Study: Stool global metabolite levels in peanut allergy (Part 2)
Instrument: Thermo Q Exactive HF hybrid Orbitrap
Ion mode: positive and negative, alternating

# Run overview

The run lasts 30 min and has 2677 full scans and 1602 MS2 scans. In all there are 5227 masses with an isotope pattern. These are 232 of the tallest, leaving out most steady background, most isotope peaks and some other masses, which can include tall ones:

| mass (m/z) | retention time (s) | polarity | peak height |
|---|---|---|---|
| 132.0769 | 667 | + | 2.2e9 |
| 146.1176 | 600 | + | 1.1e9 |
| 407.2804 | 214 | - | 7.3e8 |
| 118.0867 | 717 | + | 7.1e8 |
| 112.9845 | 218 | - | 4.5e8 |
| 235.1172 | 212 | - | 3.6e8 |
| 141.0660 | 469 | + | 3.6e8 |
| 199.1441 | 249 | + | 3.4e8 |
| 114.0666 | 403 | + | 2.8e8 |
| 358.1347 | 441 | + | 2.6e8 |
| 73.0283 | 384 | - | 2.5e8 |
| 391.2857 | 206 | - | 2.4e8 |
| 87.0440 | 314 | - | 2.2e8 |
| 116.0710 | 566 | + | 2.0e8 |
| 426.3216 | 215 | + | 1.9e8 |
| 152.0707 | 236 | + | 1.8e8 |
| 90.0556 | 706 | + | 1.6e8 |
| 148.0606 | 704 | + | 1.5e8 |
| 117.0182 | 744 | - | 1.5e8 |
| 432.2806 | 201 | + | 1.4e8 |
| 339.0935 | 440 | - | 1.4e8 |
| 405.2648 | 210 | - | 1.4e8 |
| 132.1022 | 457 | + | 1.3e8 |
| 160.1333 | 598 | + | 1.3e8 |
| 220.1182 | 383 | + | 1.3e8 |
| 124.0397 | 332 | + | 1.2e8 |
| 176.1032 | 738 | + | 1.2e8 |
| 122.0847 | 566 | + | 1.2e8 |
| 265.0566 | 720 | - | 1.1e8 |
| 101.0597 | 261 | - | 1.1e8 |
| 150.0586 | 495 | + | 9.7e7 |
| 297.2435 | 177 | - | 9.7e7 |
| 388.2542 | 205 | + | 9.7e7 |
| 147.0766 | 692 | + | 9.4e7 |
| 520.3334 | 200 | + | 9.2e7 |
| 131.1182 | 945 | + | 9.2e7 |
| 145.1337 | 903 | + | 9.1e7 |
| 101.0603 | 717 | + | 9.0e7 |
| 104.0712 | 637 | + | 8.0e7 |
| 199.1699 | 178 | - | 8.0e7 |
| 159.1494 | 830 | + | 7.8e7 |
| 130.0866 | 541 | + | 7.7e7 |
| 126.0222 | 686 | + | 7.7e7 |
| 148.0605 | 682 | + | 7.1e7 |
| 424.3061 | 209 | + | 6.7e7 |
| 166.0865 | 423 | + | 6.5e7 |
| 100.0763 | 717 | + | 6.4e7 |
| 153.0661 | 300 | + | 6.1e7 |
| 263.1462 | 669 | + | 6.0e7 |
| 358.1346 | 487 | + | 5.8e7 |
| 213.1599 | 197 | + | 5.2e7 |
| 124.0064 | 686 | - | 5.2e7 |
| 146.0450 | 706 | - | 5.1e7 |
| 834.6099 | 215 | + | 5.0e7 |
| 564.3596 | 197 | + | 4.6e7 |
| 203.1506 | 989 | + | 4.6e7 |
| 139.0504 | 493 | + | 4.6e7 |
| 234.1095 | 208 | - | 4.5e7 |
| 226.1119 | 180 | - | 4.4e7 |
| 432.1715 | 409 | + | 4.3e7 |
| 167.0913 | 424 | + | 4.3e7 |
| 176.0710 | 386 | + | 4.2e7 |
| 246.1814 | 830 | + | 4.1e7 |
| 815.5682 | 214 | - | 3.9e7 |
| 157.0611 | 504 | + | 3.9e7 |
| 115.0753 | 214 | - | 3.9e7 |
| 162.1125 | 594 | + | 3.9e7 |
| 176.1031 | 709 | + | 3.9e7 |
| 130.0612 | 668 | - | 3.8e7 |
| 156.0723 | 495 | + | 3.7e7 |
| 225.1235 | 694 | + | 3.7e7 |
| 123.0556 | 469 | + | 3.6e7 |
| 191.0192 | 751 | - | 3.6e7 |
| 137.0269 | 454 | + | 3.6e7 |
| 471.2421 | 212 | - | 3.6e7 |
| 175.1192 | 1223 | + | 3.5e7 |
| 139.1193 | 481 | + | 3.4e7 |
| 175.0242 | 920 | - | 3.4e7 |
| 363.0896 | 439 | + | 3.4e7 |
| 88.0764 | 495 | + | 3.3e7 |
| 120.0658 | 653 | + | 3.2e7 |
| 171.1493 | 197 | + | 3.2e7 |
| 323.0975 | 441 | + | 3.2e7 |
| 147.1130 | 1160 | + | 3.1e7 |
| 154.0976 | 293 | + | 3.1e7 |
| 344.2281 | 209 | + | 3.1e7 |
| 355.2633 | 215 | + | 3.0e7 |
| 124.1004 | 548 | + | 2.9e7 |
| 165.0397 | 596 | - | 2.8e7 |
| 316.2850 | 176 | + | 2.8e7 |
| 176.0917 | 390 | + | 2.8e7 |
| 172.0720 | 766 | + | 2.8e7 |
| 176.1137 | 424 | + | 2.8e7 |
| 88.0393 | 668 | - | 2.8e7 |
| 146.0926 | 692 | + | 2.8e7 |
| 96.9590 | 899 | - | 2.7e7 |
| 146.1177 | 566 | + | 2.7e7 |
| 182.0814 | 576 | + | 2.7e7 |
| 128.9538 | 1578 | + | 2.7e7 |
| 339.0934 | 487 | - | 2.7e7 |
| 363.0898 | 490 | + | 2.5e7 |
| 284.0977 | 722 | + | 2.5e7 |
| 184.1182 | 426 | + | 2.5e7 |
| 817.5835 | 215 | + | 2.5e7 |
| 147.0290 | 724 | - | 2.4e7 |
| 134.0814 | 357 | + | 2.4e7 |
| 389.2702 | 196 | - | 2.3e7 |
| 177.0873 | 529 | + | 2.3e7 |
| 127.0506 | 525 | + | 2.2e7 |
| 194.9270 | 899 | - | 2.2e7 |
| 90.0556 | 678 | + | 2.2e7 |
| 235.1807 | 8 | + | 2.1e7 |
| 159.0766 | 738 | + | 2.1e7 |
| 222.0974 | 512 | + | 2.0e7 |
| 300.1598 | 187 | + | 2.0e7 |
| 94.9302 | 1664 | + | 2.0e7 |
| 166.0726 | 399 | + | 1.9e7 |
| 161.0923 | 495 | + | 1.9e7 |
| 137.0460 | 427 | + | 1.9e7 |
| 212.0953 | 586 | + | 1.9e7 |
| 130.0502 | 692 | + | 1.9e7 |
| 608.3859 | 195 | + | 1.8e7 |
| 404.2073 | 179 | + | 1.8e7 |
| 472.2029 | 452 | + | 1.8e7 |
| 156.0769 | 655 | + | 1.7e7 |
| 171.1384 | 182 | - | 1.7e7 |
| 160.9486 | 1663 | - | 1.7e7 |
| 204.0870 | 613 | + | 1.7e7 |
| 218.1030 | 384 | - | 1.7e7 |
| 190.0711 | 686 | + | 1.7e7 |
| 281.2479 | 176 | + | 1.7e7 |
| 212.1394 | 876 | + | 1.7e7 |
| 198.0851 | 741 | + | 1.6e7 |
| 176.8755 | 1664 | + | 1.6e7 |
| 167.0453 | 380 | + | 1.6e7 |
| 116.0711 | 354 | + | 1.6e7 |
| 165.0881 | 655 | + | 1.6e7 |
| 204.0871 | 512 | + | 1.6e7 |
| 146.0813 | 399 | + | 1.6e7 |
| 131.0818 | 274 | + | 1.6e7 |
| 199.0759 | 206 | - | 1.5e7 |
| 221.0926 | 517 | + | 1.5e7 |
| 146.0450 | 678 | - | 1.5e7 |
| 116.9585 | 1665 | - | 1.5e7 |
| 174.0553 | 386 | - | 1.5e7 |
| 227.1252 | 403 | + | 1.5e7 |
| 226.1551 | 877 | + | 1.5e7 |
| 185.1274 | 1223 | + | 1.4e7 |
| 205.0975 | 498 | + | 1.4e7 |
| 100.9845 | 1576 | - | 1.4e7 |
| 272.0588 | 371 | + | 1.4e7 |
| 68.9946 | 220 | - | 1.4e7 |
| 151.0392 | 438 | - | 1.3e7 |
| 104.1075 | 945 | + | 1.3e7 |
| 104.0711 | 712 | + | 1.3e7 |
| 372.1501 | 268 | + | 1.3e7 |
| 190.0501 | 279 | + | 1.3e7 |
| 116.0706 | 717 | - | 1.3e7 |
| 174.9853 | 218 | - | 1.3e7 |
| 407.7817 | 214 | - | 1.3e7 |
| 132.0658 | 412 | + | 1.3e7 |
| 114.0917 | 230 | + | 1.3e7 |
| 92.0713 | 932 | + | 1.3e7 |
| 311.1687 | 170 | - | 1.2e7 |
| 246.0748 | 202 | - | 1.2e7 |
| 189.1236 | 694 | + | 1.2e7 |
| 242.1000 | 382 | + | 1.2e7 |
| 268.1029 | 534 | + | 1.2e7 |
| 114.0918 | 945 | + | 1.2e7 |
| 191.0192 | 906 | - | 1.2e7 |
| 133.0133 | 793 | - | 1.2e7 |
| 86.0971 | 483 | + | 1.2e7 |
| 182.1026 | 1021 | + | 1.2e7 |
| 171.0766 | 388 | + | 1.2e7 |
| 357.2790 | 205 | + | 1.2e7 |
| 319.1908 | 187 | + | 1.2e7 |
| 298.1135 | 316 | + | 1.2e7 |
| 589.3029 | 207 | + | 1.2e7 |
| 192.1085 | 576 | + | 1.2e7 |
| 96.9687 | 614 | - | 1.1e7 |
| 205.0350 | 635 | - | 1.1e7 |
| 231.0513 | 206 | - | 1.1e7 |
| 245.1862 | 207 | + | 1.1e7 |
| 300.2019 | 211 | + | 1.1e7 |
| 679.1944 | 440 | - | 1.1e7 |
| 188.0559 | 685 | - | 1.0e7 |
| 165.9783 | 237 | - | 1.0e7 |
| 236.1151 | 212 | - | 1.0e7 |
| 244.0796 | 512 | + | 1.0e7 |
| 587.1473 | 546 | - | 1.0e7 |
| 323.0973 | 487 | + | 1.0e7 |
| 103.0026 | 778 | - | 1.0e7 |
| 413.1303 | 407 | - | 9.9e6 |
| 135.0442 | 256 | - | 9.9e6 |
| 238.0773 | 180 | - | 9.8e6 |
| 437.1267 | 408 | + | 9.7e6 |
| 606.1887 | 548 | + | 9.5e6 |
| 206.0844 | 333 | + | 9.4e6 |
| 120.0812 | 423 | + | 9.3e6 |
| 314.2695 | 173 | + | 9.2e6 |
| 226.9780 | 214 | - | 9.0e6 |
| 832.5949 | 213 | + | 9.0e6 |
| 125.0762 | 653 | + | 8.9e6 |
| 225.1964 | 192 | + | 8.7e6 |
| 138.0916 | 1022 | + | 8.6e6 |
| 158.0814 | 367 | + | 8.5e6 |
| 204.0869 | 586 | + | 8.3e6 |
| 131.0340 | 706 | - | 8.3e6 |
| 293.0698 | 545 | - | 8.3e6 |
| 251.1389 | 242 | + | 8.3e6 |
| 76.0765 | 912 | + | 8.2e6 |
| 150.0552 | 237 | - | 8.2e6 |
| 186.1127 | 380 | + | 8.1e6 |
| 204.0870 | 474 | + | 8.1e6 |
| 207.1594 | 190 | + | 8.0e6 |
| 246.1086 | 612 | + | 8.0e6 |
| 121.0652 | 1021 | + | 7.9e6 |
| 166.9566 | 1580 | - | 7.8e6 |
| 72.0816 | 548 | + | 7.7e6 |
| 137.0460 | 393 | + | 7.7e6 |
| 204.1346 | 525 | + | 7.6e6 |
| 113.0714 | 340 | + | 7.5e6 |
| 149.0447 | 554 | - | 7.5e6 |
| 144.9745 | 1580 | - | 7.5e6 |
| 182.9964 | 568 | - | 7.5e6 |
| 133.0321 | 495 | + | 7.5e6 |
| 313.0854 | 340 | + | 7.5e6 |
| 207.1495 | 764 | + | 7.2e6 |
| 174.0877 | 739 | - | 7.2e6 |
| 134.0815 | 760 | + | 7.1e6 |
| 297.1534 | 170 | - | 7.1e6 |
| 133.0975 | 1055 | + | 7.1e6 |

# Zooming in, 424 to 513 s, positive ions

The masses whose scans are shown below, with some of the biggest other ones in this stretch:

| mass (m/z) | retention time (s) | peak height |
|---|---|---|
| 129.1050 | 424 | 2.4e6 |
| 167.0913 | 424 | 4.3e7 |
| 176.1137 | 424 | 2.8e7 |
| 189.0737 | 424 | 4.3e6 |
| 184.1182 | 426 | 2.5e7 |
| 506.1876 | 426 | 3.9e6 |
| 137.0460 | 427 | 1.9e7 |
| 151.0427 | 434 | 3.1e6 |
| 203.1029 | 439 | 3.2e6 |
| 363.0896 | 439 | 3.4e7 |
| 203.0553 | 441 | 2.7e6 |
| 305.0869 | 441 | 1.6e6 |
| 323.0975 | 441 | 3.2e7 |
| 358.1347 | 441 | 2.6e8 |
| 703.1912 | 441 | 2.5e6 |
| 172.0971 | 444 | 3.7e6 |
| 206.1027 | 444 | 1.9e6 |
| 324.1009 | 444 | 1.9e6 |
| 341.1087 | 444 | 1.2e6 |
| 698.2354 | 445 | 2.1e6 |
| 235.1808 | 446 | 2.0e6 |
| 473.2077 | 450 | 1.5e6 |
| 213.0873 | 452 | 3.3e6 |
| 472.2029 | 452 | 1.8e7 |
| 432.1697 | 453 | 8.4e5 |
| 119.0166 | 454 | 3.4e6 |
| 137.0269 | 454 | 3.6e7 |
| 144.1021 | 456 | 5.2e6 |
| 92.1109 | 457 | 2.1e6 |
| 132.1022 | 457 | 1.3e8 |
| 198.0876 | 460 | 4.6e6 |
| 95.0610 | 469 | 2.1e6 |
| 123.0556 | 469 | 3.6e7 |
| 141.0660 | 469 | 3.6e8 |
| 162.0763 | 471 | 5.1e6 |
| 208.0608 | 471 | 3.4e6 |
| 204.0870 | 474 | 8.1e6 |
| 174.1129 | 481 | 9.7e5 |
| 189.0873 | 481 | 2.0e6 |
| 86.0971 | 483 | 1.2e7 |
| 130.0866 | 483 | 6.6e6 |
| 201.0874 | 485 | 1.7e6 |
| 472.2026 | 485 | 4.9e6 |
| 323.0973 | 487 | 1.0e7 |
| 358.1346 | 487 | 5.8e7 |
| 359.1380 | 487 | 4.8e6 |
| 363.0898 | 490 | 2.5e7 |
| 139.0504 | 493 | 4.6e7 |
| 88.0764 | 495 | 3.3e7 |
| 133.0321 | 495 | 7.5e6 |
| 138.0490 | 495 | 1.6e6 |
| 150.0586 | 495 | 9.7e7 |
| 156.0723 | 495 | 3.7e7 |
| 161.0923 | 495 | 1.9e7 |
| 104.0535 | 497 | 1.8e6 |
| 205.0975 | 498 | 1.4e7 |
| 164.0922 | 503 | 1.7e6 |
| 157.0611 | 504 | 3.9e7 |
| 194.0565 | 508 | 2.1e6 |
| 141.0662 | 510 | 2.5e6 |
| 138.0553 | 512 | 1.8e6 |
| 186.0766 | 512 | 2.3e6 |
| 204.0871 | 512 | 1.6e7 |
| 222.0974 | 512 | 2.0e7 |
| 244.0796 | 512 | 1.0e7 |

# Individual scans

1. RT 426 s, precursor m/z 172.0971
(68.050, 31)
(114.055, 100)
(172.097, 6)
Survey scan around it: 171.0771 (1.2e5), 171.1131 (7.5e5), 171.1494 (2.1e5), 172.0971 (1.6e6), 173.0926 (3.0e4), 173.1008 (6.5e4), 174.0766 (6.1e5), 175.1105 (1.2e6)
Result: C8H14NO3+; most likely C8H13NO3 as [M+H]+. No structure assigned.
Chance of each structure for C8H13NO3 [M+H]+: CC(=O)CC1CCC(C(=O)O)N1 (in silico) (0.15); other (0.85)
Peaks: 172.097 precursor; 114.055 C5H8NO2+; 68.050 C4H6N+

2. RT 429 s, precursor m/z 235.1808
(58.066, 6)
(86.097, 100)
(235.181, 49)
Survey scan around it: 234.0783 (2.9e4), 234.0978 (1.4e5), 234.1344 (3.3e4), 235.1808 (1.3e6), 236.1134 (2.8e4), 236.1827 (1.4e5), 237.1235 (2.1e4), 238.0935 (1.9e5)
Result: C14H23N2O+; most likely C14H22N2O as [M+H]+. No structure assigned.
Peaks: 235.181 precursor; 86.097 C5H12N+; 58.066 C3H8N+

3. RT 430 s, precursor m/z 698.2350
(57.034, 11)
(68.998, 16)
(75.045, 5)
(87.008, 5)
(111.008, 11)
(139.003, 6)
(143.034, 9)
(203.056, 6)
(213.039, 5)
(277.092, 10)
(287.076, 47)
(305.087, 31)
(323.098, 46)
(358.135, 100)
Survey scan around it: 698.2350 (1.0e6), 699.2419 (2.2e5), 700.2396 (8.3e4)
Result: Ion formula probably C24H44NO22+. This ion alone may not settle the call.
Peaks: 358.135 C12H24NO11+; 323.098 C12H19O10+; 305.087 C12H17O9+; 287.076 C12H15O8+; 277.092 C11H17O8+; 213.039 C9H9O6+; 203.056 C8H11O6+; 143.034 C6H7O4+; 111.008 C5H3O3+; 87.008 C3H3O3+; 75.045 C3H7O2+; 68.998 C3HO2+; 57.034 C3H5O+

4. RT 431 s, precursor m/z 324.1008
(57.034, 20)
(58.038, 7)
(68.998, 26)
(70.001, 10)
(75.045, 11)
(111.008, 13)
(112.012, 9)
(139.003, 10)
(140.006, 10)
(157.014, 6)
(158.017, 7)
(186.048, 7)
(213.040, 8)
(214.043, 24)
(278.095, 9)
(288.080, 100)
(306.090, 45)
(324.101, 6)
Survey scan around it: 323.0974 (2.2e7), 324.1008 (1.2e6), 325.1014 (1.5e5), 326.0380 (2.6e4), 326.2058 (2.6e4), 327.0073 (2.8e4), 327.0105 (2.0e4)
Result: Ion formula probably C12H19O10+. The selected precursor is its M+1 isotope peak.

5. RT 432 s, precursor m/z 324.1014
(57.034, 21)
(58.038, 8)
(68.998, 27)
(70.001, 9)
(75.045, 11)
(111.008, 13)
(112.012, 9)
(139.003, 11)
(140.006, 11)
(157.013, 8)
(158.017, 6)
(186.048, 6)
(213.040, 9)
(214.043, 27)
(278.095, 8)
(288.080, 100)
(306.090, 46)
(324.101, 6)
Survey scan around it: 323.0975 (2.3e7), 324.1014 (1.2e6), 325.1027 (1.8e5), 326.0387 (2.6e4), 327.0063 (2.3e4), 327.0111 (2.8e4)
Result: Ion formula probably C12H19O10+. The selected precursor is its M+1 isotope peak.

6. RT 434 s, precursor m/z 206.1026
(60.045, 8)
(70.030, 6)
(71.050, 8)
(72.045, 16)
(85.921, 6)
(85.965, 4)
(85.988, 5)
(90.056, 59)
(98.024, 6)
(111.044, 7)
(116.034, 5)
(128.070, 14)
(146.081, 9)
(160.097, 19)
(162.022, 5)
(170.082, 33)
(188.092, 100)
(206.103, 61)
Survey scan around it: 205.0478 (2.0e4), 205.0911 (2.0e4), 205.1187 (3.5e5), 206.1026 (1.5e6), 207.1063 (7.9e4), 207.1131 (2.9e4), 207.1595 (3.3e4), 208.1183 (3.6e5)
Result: C8H16NO5+; most likely C8H15NO5 as [M+H]+. No structure assigned.
Chance of each structure for C8H15NO5 [M+H]+: 3-[(2,3-dihydroxy-3-methylbutanoyl)amino]propanoic acid, CC(C)(O)C(O)C(=O)NCCC(=O)O (0.12); 3-[(2,4-dihydroxy-3-methylbutanoyl)amino]propanoic acid, CC(CO)C(O)C(=O)NCCC(=O)O (0.05); other (0.83)
Peaks: 206.103 precursor; 188.092 C8H14NO4+; 170.082 C8H12NO3+; 160.097 C7H14NO3+; 146.081 C6H12NO3+; 128.070 C6H10NO2+; 116.034 C4H6NO3+; 111.044 C6H7O2+; 98.024 C4H4NO2+; 90.056 C3H8NO2+; 85.988 C2NO3+; 72.045 C3H6NO+; 71.050 C4H7O+; 70.030 C3H4NO+; 60.045 C2H6NO+

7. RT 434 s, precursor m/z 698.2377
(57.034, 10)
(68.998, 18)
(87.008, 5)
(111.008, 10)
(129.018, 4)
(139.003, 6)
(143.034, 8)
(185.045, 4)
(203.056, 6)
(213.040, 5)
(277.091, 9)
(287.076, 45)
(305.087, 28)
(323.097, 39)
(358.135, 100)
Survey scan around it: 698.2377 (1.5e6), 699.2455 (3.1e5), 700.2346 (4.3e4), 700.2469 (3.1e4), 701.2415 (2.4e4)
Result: C24H44NO22+; most likely C12H20O11 as [2M+NH4]+. No structure assigned. This ion alone may not settle the call.
Peaks: 358.135 C12H24NO11+; 323.097 C12H19O10+; 305.087 C12H17O9+; 287.076 C12H15O8+; 213.040 C9H9O6+; 203.056 C8H11O6+; 185.045 C8H9O5+; 143.034 C6H7O4+; 129.018 C5H5O4+; 111.008 C5H3O3+; 87.008 C3H3O3+; 68.998 C3HO2+; 57.034 C3H5O+

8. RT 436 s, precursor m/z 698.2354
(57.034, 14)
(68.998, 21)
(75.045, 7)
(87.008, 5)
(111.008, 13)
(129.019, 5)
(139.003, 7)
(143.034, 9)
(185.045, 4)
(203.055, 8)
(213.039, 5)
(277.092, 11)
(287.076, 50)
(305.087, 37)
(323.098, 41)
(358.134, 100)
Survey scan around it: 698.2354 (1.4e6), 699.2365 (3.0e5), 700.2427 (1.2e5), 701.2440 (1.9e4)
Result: C24H44NO22+; most likely C12H20O11 as [2M+NH4]+. No structure assigned. This ion alone may not settle the call.
Peaks: 358.134 C12H24NO11+; 323.098 C12H19O10+; 305.087 C12H17O9+; 287.076 C12H15O8+; 277.092 C11H17O8+; 213.039 C9H9O6+; 203.055 C8H11O6+; 185.045 C8H9O5+; 143.034 C6H7O4+; 129.019 C5H5O4+; 111.008 C5H3O3+; 87.008 C3H3O3+; 75.045 C3H7O2+; 68.998 C3HO2+; 57.034 C3H5O+

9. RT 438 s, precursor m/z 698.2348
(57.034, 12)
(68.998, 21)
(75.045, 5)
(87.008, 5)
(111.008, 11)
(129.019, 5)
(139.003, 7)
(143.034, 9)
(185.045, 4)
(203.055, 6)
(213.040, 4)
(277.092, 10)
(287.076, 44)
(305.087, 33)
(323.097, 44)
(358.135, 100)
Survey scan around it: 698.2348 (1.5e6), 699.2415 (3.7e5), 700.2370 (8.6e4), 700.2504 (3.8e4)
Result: C24H44NO22+; most likely C12H20O11 as [2M+NH4]+. No structure assigned. This ion alone may not settle the call.
Peaks: 358.135 C12H24NO11+; 323.097 C12H19O10+; 305.087 C12H17O9+; 287.076 C12H15O8+; 277.092 C11H17O8+; 213.040 C9H9O6+; 203.055 C8H11O6+; 185.045 C8H9O5+; 143.034 C6H7O4+; 129.019 C5H5O4+; 111.008 C5H3O3+; 87.008 C3H3O3+; 75.045 C3H7O2+; 68.998 C3HO2+; 57.034 C3H5O+

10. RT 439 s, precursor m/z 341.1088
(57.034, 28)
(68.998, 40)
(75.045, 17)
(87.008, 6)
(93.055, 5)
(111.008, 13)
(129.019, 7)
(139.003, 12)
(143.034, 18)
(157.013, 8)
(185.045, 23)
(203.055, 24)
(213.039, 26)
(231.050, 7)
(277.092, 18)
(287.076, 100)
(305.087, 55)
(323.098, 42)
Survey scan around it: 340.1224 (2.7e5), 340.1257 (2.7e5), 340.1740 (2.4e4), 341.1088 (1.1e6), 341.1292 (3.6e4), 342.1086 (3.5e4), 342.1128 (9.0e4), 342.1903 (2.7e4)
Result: Comes out with scan 7, and the two masses fit one molecule, C12H20O11, as [2M+NH4]+ there and [M+H]+ here. [M+H]+ of C12H20O11; a weak lead is O=C(CC(O)(CC(=O)OCC(O)CO)C(=O)O)OCC(O)CO or something close to it.
Chance of each structure for C12H20O11 [M+H]+: O=C(CC(O)(CC(=O)OCC(O)CO)C(=O)O)OCC(O)CO (0.31); O=C(O)CC(O)(CC(=O)OCC(O)CO)C(=O)OCC(O)CO (0.26); other (0.43)
Peaks: 323.098 C12H19O10+; 305.087 C12H17O9+; 287.076 C12H15O8+; 277.092 C11H17O8+; 231.050 C9H11O7+; 213.039 C9H9O6+; 203.055 C8H11O6+; 185.045 C8H9O5+; 157.013 C6H5O5+; 143.034 C6H7O4+; 129.019 C5H5O4+; 111.008 C5H3O3+; 93.055 C3H9O3+; 87.008 C3H3O3+; 75.045 C3H7O2+; 68.998 C3HO2+; 57.034 C3H5O+

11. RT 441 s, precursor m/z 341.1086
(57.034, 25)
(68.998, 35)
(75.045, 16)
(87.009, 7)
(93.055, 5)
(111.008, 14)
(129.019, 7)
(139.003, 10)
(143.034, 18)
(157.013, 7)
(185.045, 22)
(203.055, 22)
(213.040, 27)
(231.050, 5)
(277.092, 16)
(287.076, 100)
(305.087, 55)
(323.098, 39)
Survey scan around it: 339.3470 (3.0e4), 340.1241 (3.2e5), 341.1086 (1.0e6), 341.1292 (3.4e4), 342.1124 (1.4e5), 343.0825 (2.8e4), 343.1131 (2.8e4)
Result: Elutes with scan 7, and the two masses fit one molecule, C12H20O11, as [2M+NH4]+ there and [M+H]+ here. [M+H]+ of C12H20O11; a weak lead is O=C(CC(O)(CC(=O)OCC(O)CO)C(=O)O)OCC(O)CO or something close to it.
Chance of each structure for C12H20O11 [M+H]+: O=C(CC(O)(CC(=O)OCC(O)CO)C(=O)O)OCC(O)CO (0.31); O=C(O)CC(O)(CC(=O)OCC(O)CO)C(=O)OCC(O)CO (0.26); other (0.43)
Peaks: 323.098 C12H19O10+; 305.087 C12H17O9+; 287.076 C12H15O8+; 277.092 C11H17O8+; 231.050 C9H11O7+; 213.040 C9H9O6+; 203.055 C8H11O6+; 185.045 C8H9O5+; 157.013 C6H5O5+; 143.034 C6H7O4+; 129.019 C5H5O4+; 111.008 C5H3O3+; 93.055 C3H9O3+; 87.009 C3H3O3+; 75.045 C3H7O2+; 68.998 C3HO2+; 57.034 C3H5O+

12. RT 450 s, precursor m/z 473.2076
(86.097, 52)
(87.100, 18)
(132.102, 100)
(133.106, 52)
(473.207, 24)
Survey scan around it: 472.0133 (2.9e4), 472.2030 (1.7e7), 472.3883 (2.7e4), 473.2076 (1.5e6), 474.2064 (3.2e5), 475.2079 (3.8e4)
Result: Small ions: 132.102 C6H14NO2+, 86.097 C5H12N+.

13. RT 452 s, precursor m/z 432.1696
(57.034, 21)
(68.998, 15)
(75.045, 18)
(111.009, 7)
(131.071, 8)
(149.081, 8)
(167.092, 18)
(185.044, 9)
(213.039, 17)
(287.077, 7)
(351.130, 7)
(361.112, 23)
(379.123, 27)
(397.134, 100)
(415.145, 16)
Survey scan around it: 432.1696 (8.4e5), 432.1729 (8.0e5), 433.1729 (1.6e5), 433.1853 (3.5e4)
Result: [M+NH4]+ of C15H26O13; best candidate, uncertain: O=C(CC(O)(CC(=O)OCC(O)CO)C(=O)OCC(O)CO)OCC(O)CO.
Chance of each structure for C15H26O13 [M+NH4]+: O=C(CC(O)(CC(=O)OCC(O)CO)C(=O)OCC(O)CO)OCC(O)CO (0.66); other (0.34)
Peaks: 415.145 C15H27O13+; 397.134 C15H25O12+; 379.123 C15H23O11+; 351.130 C14H23O10+; 287.077 C12H15O8+; 185.044 C8H9O5+; 167.092 C6H15O5+; 149.081 C6H13O4+; 131.071 C6H11O3+; 111.009 C5H3O3+; 75.045 C3H7O2+; 68.998 C3HO2+; 57.034 C3H5O+

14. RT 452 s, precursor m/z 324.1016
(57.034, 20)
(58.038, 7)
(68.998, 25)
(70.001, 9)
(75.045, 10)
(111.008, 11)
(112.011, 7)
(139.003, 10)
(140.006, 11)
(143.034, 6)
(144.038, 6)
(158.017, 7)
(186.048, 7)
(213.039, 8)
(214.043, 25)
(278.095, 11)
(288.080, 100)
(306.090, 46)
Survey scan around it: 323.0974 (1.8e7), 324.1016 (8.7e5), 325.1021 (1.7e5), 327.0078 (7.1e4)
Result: Ion formula probably C12H19O10+. The selected precursor is its M+1 isotope peak.

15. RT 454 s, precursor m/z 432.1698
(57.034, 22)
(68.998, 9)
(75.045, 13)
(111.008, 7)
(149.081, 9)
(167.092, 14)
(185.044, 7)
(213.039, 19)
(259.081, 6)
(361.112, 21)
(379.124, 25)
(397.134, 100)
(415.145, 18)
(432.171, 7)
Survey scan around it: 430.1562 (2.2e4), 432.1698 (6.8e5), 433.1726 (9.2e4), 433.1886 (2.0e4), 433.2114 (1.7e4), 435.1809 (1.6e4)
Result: [M+NH4]+ of C15H26O13; best candidate, uncertain: O=C(CC(O)(CC(=O)OCC(O)CO)C(=O)OCC(O)CO)OCC(O)CO.
Chance of each structure for C15H26O13 [M+NH4]+: O=C(CC(O)(CC(=O)OCC(O)CO)C(=O)OCC(O)CO)OCC(O)CO (0.66); other (0.34)
Peaks: 432.171 precursor; 415.145 C15H27O13+; 397.134 C15H25O12+; 379.124 C15H23O11+; 213.039 C9H9O6+; 167.092 C6H15O5+; 149.081 C6H13O4+; 111.008 C5H3O3+; 75.045 C3H7O2+; 68.998 C3HO2+; 57.034 C3H5O+

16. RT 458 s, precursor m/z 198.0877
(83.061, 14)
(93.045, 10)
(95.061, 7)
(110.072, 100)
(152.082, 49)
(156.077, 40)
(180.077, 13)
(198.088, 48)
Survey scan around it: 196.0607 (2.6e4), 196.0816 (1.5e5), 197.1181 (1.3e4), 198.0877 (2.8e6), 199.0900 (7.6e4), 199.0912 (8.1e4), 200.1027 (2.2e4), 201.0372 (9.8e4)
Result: [M+H]+, C8H11N3O3, CC(=O)NC(Cc1cnc[nH]1)C(=O)O, N-Acetylhistidine [level 2].
Peaks: 198.088 precursor; 180.077 C8H10N3O2+; 156.077 C6H10N3O2+; 152.082 C7H10N3O+; 110.072 C5H8N3+ histidine immonium; 95.061 C5H7N2+; 93.045 C5H5N2+; 83.061 C4H7N2+ from *Cc1cnc[nH]1

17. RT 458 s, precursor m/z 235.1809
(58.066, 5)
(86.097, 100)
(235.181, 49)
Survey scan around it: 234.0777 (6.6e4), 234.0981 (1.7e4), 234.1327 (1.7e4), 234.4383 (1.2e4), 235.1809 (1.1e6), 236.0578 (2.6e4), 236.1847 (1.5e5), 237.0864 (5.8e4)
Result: C14H23N2O+; most likely C14H22N2O as [M+H]+. No structure assigned.
Peaks: 235.181 precursor; 86.097 C5H12N+; 58.066 C3H8N+

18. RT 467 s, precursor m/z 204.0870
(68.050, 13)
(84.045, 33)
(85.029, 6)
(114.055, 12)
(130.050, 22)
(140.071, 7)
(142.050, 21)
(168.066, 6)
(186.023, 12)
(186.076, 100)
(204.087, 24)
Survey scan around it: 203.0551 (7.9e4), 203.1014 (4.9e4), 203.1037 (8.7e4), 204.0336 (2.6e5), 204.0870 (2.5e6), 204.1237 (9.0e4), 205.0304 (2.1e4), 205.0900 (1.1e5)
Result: Composition C8H14NO5+; not identified further.
Peaks: 204.087 precursor; 186.076 C8H12NO4+; 168.066 C8H10NO3+; 142.050 C6H8NO3+; 140.071 C7H10NO2+; 130.050 C5H8NO3+; 114.055 C5H8NO2+; 85.029 C4H5O2+; 84.045 C4H6NO+; 68.050 C4H6N+

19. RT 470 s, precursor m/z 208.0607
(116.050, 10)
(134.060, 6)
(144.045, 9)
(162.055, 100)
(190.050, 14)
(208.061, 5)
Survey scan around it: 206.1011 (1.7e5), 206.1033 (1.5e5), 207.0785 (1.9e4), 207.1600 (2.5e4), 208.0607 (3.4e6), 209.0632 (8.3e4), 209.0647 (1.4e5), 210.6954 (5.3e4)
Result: C10H10NO4+; most likely C10H9NO4 as [M+H]+. No structure assigned.
Chance of each structure for C10H9NO4 [M+H]+: 2-(7-hydroxy-2-oxo-1,3-dihydroindol-3-yl)acetic acid, O=C(O)CC1C(=O)Nc2c(O)cccc21 (0.14); 2-(6-hydroxy-2-oxo-1,3-dihydroindol-3-yl)acetic acid, O=C(O)CC1C(=O)Nc2cc(O)ccc21 (0.05); 2-(5-hydroxy-2-oxo-1,3-dihydroindol-3-yl)acetic acid, O=C(O)CC1C(=O)Nc2ccc(O)cc21 (in silico) (0.03); other (0.78)
Peaks: 208.061 precursor; 190.050 C10H8NO3+; 162.055 C9H8NO2+; 144.045 C9H6NO+; 134.060 C8H8NO+; 116.050 C8H6N+

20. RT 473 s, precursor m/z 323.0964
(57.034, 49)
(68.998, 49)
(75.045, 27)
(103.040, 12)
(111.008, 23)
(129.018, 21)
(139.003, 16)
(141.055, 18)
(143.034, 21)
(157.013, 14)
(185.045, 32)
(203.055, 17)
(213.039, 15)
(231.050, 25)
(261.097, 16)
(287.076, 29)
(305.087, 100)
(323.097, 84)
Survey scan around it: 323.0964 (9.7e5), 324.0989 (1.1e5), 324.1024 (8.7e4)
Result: C12H19O10+; most likely C12H18O10 as [M+H]+. No structure assigned.
Chance of each structure: O=C(CC(O)(CC(=O)OCC(O)CO)C(=O)O)OCC(O)CO as [M+H-H2O]+ (0.10); O=C(O)CC(O)(CC(=O)OCC(O)CO)C(=O)OCC(O)CO as [M+H-H2O]+ (0.09); O=C(CC1(O)CC(=O)OCC(CO)OC1=O)OCC(O)CO as [M+H]+ (in silico) (0.04); other (0.77)
Peaks: 323.097 precursor; 305.087 C12H17O9+; 287.076 C12H15O8+; 261.097 C11H17O7+; 231.050 C9H11O7+; 213.039 C9H9O6+; 203.055 C8H11O6+; 185.045 C8H9O5+; 157.013 C6H5O5+; 143.034 C6H7O4+; 141.055 C7H9O3+; 129.018 C5H5O4+; 111.008 C5H3O3+; 103.040 C4H7O3+; 75.045 C3H7O2+; 68.998 C3HO2+; 57.034 C3H5O+

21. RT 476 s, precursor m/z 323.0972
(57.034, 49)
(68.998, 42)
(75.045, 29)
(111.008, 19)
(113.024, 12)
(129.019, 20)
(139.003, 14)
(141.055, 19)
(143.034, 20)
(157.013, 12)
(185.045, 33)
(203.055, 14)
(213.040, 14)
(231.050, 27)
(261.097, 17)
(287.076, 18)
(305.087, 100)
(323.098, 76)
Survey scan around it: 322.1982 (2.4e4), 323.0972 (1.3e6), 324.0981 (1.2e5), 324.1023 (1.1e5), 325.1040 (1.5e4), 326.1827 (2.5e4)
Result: C12H19O10+; most likely C12H18O10 as [M+H]+. No structure assigned.
Chance of each structure: O=C(CC(O)(CC(=O)OCC(O)CO)C(=O)O)OCC(O)CO as [M+H-H2O]+ (0.10); O=C(O)CC(O)(CC(=O)OCC(O)CO)C(=O)OCC(O)CO as [M+H-H2O]+ (0.09); O=C(CC1(O)CC(=O)OCC(CO)OC1=O)OCC(O)CO as [M+H]+ (in silico) (0.04); other (0.77)
Peaks: 323.098 precursor; 305.087 C12H17O9+; 287.076 C12H15O8+; 261.097 C11H17O7+; 231.050 C9H11O7+; 213.040 C9H9O6+; 203.055 C8H11O6+; 185.045 C8H9O5+; 157.013 C6H5O5+; 143.034 C6H7O4+; 141.055 C7H9O3+; 129.019 C5H5O4+; 113.024 C5H5O3+; 111.008 C5H3O3+; 75.045 C3H7O2+; 68.998 C3HO2+; 57.034 C3H5O+

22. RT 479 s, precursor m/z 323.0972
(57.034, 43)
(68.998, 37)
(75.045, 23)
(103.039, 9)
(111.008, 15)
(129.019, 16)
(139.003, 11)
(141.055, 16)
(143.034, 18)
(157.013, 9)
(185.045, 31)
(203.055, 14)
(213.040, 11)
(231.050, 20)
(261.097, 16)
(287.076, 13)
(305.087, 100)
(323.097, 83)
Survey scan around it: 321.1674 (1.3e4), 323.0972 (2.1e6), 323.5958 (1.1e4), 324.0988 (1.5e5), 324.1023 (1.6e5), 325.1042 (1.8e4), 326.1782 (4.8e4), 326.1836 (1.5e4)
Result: Composition C12H19O10+; not identified further.
Peaks: 323.097 precursor; 305.087 C12H17O9+; 287.076 C12H15O8+; 261.097 C11H17O7+; 231.050 C9H11O7+; 213.040 C9H9O6+; 203.055 C8H11O6+; 185.045 C8H9O5+; 157.013 C6H5O5+; 143.034 C6H7O4+; 141.055 C7H9O3+; 129.019 C5H5O4+; 111.008 C5H3O3+; 103.039 C4H7O3+; 75.045 C3H7O2+; 68.998 C3HO2+; 57.034 C3H5O+

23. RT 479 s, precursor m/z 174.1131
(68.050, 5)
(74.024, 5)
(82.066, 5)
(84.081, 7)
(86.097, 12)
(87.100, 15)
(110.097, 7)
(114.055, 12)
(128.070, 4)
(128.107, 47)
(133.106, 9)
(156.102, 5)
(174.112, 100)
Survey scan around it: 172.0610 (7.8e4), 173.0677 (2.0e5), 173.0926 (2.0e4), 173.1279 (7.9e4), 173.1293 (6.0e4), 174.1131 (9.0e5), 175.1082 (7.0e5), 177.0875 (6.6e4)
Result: C8H16NO3+; most likely C8H15NO3 as [M+H]+. No structure assigned.
Chance of each structure for C8H15NO3 [M+H]+: CCC1CC(O)CC(C(=O)O)N1 (in silico) (0.05); CC(O)CC1CCC(C(=O)O)N1 (in silico) (0.05); other (0.90)
Peaks: 174.112 precursor; 156.102 C8H14NO2+; 128.107 C7H14NO+; 128.070 C6H10NO2+; 114.055 C5H8NO2+; 110.097 C7H12N+; 86.097 C5H12N+; 84.081 C5H10N+; 82.066 C5H8N+; 74.024 C2H4NO2+; 68.050 C4H6N+

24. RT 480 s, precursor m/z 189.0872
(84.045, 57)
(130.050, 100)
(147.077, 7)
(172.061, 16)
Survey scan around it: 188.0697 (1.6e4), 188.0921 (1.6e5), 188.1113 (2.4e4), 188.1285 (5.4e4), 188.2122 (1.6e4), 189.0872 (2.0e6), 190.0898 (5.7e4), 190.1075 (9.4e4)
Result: C7H12N2O4, seen as [M+H]+. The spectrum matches Aceglutamide, CC(=O)NC(CCC(N)=O)C(=O)O (MSI level 2).
Peaks: 172.061 C7H10NO4+; 147.077 C5H11N2O3+; 130.050 C5H8NO3+; 84.045 C4H6NO+

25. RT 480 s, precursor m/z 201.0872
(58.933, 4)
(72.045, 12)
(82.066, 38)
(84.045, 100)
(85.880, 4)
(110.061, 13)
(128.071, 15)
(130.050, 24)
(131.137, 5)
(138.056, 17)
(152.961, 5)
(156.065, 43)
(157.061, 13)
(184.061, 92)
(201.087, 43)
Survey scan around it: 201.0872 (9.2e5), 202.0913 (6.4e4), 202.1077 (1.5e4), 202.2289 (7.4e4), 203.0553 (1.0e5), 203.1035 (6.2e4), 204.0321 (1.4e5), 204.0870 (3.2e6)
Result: Composition C8H13N2O4+; not identified further. Class: Carboxylic acids and derivatives.
Peaks: 201.087 precursor; 184.061 C8H10NO4+; 157.061 C6H9N2O3+; 156.065 C7H10NO3+; 138.056 C7H8NO2+; 130.050 C5H8NO3+; 128.071 C6H10NO2+; 110.061 C6H8NO+; 84.045 C4H6NO+; 82.066 C5H8N+; 72.045 C3H6NO+

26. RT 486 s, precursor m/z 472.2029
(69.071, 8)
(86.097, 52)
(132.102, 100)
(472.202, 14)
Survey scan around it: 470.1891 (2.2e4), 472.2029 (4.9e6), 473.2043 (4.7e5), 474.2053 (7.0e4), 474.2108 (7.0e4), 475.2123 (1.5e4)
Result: Precursor ion composition C18H34NO13+; no structure assigned.
Peaks: 472.202 precursor; 69.071 C5H9+

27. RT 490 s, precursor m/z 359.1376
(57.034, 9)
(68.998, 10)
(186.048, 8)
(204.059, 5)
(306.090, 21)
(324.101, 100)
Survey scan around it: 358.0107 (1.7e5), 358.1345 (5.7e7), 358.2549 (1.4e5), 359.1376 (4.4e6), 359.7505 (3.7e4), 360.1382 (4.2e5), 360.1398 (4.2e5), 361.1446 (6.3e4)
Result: Ion formula probably C12H24NO11+. The selected precursor is its M+1 isotope peak.

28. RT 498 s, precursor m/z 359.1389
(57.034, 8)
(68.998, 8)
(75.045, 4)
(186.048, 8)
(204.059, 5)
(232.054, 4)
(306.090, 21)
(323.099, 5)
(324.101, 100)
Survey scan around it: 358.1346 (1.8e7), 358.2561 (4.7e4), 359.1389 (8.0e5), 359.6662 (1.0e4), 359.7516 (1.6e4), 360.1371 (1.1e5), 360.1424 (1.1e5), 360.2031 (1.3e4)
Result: Ion formula probably C12H24NO11+. The selected precursor is its M+1 isotope peak.

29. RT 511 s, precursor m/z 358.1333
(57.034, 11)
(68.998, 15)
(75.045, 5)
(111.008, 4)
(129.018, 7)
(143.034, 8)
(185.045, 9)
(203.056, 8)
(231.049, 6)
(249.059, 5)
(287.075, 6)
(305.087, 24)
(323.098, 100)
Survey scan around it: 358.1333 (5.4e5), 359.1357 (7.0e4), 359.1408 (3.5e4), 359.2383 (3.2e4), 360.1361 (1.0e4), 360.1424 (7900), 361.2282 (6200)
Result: [M+NH4]+ of C12H20O11; a weak lead is O=C(CC(O)(CC(=O)OCC(O)CO)C(=O)O)OCC(O)CO or something close to it.
Chance of each structure for C12H20O11 [M+NH4]+: O=C(CC(O)(CC(=O)OCC(O)CO)C(=O)O)OCC(O)CO (0.41); O=C(O)CC(O)(CC(=O)OCC(O)CO)C(=O)OCC(O)CO (0.12); other (0.47)
Peaks: 323.098 C12H19O10+; 305.087 C12H17O9+; 185.045 C8H9O5+; 143.034 C6H7O4+; 129.018 C5H5O4+; 111.008 C5H3O3+; 75.045 C3H7O2+; 68.998 C3HO2+; 57.034 C3H5O+

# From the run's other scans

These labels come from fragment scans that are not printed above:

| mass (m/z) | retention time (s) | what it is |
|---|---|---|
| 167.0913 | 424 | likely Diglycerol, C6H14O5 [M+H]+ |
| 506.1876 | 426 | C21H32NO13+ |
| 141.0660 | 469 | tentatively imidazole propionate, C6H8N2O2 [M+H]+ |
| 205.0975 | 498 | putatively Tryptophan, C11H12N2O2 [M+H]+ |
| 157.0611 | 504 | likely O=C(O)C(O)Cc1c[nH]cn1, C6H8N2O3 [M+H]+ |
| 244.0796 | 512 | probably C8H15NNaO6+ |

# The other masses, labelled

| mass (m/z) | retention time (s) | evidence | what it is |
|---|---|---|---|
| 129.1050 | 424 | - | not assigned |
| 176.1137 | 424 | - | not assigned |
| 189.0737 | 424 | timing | probably [M+Na]+ of the molecule that gives 167.0913 (likely Diglycerol) |
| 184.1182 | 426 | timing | probably [M+NH4]+ of the molecule that gives 167.0913 (likely Diglycerol) |
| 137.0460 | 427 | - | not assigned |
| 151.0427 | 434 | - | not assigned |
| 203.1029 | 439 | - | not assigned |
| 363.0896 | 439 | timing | probably [M+Na]+ of the molecule that gives 341.1087 (tentatively O=C(CC(O)(CC(=O)OCC(O)CO)C(=O)O)OCC(O)CO or an isomer) |
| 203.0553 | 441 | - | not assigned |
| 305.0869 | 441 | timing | probably [M+H-2H2O]+ of the molecule that gives 341.1087 (tentatively O=C(CC(O)(CC(=O)OCC(O)CO)C(=O)O)OCC(O)CO or an isomer) |
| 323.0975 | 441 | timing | probably [M+H-H2O]+ of the molecule that gives 341.1087 (tentatively O=C(CC(O)(CC(=O)OCC(O)CO)C(=O)O)OCC(O)CO or an isomer) |
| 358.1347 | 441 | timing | probably [M+NH4]+ of the molecule that gives 341.1087 (tentatively O=C(CC(O)(CC(=O)OCC(O)CO)C(=O)O)OCC(O)CO or an isomer) |
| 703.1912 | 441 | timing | probably [2M+Na]+ of the molecule that gives 341.1087 (tentatively O=C(CC(O)(CC(=O)OCC(O)CO)C(=O)O)OCC(O)CO or an isomer) |
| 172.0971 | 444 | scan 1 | probably C8H13NO3 [M+H]+ |
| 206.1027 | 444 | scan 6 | probably C8H15NO5 [M+H]+ |
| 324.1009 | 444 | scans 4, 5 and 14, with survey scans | probably an isotope peak of 323.0975 |
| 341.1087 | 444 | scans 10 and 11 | tentatively O=C(CC(O)(CC(=O)OCC(O)CO)C(=O)O)OCC(O)CO or an isomer, C12H20O11 [M+H]+ |
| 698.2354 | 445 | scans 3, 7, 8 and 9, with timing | probably [2M+NH4]+ of the molecule that gives 341.1087 (tentatively O=C(CC(O)(CC(=O)OCC(O)CO)C(=O)O)OCC(O)CO or an isomer) |
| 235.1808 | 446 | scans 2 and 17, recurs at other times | probably C14H22N2O [M+H]+ (perhaps background, or a peak's tail) |
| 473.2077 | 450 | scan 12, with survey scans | probably an isotope peak of 472.2029 |
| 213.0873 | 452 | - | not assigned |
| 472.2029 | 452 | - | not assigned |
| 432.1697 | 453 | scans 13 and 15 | tentatively O=C(CC(O)(CC(=O)OCC(O)CO)C(=O)OCC(O)CO)OCC(O)CO, C15H26O13 [M+NH4]+ |
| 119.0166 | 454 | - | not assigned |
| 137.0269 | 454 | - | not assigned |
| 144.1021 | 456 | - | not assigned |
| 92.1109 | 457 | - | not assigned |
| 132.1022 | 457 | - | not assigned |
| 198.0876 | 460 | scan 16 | putatively N-Acetylhistidine, C8H11N3O3 [M+H]+ |
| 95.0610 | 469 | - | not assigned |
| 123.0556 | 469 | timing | probably [M+H-H2O]+ of the molecule that gives 141.0660 (tentatively imidazole propionate) |
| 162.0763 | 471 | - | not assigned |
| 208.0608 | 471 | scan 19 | probably C10H9NO4 [M+H]+ |
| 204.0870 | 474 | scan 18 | C8H14NO5+ |
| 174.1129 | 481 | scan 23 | probably C8H15NO3 [M+H]+ |
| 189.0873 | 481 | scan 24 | putatively Aceglutamide, C7H12N2O4 [M+H]+ |
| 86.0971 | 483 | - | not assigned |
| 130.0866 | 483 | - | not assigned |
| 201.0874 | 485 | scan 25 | C8H13N2O4+ |
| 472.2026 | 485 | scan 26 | C18H34NO13+ |
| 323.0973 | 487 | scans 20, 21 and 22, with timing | probably [M+H-H2O]+ of the molecule that gives 358.1346 (tentatively O=C(CC(O)(CC(=O)OCC(O)CO)C(=O)O)OCC(O)CO or an isomer) |
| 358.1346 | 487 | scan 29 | tentatively O=C(CC(O)(CC(=O)OCC(O)CO)C(=O)O)OCC(O)CO or an isomer, C12H20O11 [M+NH4]+ |
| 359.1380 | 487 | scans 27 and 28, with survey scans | probably an isotope peak of 358.1346 |
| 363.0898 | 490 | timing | probably [M+Na]+ of the molecule that gives 358.1346 (tentatively O=C(CC(O)(CC(=O)OCC(O)CO)C(=O)O)OCC(O)CO or an isomer) |
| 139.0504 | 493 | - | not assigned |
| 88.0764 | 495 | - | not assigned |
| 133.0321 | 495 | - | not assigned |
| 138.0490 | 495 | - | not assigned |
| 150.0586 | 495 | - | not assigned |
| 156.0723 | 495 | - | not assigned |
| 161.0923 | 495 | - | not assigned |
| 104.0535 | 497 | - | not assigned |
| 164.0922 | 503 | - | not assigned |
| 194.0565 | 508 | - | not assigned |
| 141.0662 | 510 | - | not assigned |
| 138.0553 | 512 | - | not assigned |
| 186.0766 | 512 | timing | probably [M+H-2H2O]+ of the molecule that gives 244.0796 (C8H15NO6) |
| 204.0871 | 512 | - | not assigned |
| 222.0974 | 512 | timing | probably [M+H]+ of the molecule that gives 244.0796 (C8H15NO6) |

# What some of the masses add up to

- At 424 s, 3 masses probably come from one molecule, likely Diglycerol (C6H14O5): 167.0913 [M+H]+, 189.0737 [M+Na]+ and 184.1182 [M+NH4]+.
- At 444 s, 7 masses probably come from one molecule, tentatively O=C(CC(O)(CC(=O)OCC(O)CO)C(=O)O)OCC(O)CO or an isomer (C12H20O11): 341.1087 [M+H]+, 363.0896 [M+Na]+, 358.1347 [M+NH4]+, 323.0975 [M+H-H2O]+, 305.0869 [M+H-2H2O]+, 703.1912 [2M+Na]+ and 698.2354 [2M+NH4]+.
- At 469 s, 2 masses probably come from one molecule, tentatively imidazole propionate (C6H8N2O2): 141.0660 [M+H]+ and 123.0556 [M+H-H2O]+.
- At 487 s, 3 masses probably come from one molecule, tentatively O=C(CC(O)(CC(=O)OCC(O)CO)C(=O)O)OCC(O)CO or an isomer (C12H20O11): 358.1346 [M+NH4]+, 363.0898 [M+Na]+ and 323.0973 [M+H-H2O]+.
- At 512 s, 3 masses probably come from one molecule, C8H15NO6: 244.0796 [M+Na]+, 222.0974 [M+H]+ and 186.0766 [M+H-2H2O]+.